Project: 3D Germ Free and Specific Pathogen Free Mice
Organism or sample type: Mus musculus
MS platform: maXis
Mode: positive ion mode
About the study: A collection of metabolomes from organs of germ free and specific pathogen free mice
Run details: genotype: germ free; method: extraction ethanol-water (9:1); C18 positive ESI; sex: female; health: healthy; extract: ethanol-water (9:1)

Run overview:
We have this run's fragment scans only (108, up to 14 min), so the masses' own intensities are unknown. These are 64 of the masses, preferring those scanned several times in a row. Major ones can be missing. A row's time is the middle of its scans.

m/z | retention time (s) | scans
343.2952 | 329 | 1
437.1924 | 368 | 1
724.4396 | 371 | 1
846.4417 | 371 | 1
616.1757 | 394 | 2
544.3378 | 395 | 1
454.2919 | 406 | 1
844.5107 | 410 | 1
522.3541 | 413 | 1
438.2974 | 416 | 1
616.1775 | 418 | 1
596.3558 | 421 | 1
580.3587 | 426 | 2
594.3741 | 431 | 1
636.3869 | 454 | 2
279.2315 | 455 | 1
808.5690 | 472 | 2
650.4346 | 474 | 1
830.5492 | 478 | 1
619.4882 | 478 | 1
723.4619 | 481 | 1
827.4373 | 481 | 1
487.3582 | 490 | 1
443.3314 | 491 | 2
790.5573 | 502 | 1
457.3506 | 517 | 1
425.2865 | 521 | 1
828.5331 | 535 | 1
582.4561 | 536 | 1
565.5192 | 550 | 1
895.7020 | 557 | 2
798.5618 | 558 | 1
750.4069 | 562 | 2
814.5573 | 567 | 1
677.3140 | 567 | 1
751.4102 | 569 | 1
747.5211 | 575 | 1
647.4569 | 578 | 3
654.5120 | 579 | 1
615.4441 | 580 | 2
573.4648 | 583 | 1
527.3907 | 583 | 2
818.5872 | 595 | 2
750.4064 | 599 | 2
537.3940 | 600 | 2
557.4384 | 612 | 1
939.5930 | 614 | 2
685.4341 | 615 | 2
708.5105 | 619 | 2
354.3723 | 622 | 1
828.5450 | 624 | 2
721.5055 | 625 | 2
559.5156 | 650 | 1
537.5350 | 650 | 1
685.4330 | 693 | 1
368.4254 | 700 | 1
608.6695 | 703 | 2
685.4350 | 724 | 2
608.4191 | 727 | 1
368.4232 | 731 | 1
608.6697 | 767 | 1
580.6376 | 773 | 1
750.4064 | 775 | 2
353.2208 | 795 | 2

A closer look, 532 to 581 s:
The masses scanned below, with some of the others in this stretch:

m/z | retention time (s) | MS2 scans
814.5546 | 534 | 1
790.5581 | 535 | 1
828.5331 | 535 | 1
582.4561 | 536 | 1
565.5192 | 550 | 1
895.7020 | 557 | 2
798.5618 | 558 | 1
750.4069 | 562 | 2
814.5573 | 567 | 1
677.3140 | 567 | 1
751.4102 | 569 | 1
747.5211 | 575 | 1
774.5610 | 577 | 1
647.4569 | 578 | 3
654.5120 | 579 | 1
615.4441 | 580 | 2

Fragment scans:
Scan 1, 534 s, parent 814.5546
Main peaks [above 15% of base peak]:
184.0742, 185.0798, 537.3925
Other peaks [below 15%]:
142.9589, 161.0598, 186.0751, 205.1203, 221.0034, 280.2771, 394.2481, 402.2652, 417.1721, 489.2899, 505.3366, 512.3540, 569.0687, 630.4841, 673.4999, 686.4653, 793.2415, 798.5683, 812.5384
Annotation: Ion formula probably C44H81NO10P+. This scan alone may not settle the call.
Annotated peaks: 161.0598 = C10H9O2+; 184.0742 = C5H15NO4P+; 186.0751 = C8H12NO4+; 402.2652 = C24H36NO4+; 537.3925 = C28H58O7P+; 686.4653 = C41H67O6P+•

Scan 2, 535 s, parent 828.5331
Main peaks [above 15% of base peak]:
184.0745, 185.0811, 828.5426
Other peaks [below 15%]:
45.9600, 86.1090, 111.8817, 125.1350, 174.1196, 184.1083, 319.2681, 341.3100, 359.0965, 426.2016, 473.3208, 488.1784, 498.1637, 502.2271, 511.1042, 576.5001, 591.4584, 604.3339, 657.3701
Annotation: Likely formula C44H78NO11P ([M+H]+, ion C44H79NO11P+). This scan alone may not settle the call.
Annotated peaks: 184.0745 = C5H15NO4P+; 185.0811 = C9H13O4+; 488.1784 = C22H33O10P+•; 576.5001 = C36H66NO4+; 591.4584 = C36H63O6+; 828.5426 = precursor
Structure candidates for C44H78NO11P [M+H]+, most likely first: CCCCCC=CCC1C(=CC2OC2CCCC(=O)OC(COC(=O)CCCCCCCCCCCCCCC)COP(=O)([O-])OCC[N+](C)(C)C)C(=O)CC1O, p=0.28; CCC=CCC(O)C=CC1C2CC(OO2)C1CC=CCCCC(=O)OC(COC(=O)CCCCCCCCCCCCCCC)COP(=O)([O-])OCC[N+](C)(C)C, p=0.05; something else, p=0.67

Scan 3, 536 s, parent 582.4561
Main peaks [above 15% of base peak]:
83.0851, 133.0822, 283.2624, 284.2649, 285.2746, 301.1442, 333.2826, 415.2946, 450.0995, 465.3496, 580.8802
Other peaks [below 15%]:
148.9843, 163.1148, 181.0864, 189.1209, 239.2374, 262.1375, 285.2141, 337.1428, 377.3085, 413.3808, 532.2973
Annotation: By mass alone: 83.0851 C6H11+. No confident formula. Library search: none.

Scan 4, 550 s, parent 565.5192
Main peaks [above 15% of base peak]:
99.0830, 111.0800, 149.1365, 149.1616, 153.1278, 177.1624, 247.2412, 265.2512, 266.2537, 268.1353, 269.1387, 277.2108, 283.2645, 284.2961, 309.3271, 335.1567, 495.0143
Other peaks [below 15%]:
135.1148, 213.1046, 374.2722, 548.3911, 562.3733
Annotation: The ion is C36H69O4+. Much of the strong signal is not assigned to this ion.

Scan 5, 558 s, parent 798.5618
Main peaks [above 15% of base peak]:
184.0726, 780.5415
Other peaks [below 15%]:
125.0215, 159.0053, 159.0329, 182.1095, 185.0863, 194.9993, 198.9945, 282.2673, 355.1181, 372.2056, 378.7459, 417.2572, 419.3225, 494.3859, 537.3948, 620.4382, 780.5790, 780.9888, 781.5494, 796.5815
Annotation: Likely formula C44H80NO9P ([M+H]+, ion C44H81NO9P+). Likely class: Glycerophospholipids.
Annotated peaks: 159.0053 = C2H8O6P+; 184.0726 = C5H15NO4P+; 355.1181 = C20H19O6+; 494.3859 = C29H52NO5+; 537.3948 = C31H56NO4P+•

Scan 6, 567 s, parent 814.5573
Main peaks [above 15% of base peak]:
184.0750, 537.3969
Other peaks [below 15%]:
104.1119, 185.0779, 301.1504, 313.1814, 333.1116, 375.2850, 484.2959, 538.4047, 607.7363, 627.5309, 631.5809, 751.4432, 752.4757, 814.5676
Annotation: Probably PC 36:4;O2, C44H80NO10P, as [M+H]+.
Annotated peaks: 184.0750 = C12H10NO+; 313.1814 = C20H25O3+; 538.4047 = C31H57NO4P+; 627.5309 = C41H71O4+; 814.5676 = precursor

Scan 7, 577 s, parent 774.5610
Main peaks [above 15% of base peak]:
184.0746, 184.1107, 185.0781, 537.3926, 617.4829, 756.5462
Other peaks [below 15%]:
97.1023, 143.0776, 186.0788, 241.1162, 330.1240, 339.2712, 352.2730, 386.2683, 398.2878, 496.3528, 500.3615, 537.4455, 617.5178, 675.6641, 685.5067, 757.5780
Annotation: Ion formula probably C42H81NO9P+.
Annotated peaks: 184.1107 = C6H19NO3P+; 330.1240 = C18H21NO3P+; 398.2878 = C22H40NO5+; 537.3926 = C28H58O7P+; 537.4455 = C33H62O3P+; 685.5067 = C38H72NO7P+•

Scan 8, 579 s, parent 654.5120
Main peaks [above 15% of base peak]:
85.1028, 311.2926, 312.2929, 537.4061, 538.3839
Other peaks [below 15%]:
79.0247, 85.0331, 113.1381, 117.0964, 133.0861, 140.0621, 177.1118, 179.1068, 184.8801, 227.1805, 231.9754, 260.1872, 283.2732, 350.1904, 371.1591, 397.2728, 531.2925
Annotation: Ion formula probably C34H72NO10+. This scan alone may not settle the call.

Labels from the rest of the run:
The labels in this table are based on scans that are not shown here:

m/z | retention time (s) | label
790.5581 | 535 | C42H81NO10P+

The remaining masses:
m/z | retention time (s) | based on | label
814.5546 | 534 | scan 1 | tentatively C44H81NO10P+
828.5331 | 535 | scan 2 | probably C44H78NO11P [M+H]+
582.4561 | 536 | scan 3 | unknown
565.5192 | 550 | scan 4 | probably C36H69O4+ (the spectrum may be mixed)
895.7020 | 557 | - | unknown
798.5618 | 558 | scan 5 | probably C44H80NO9P [M+H]+
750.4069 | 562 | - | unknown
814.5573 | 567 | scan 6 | likely PC 36:4;O2, C44H80NO10P [M+H]+
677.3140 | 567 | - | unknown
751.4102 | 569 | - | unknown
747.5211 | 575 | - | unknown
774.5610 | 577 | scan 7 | tentatively C42H81NO9P+
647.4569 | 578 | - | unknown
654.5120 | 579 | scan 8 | tentatively C34H72NO10+
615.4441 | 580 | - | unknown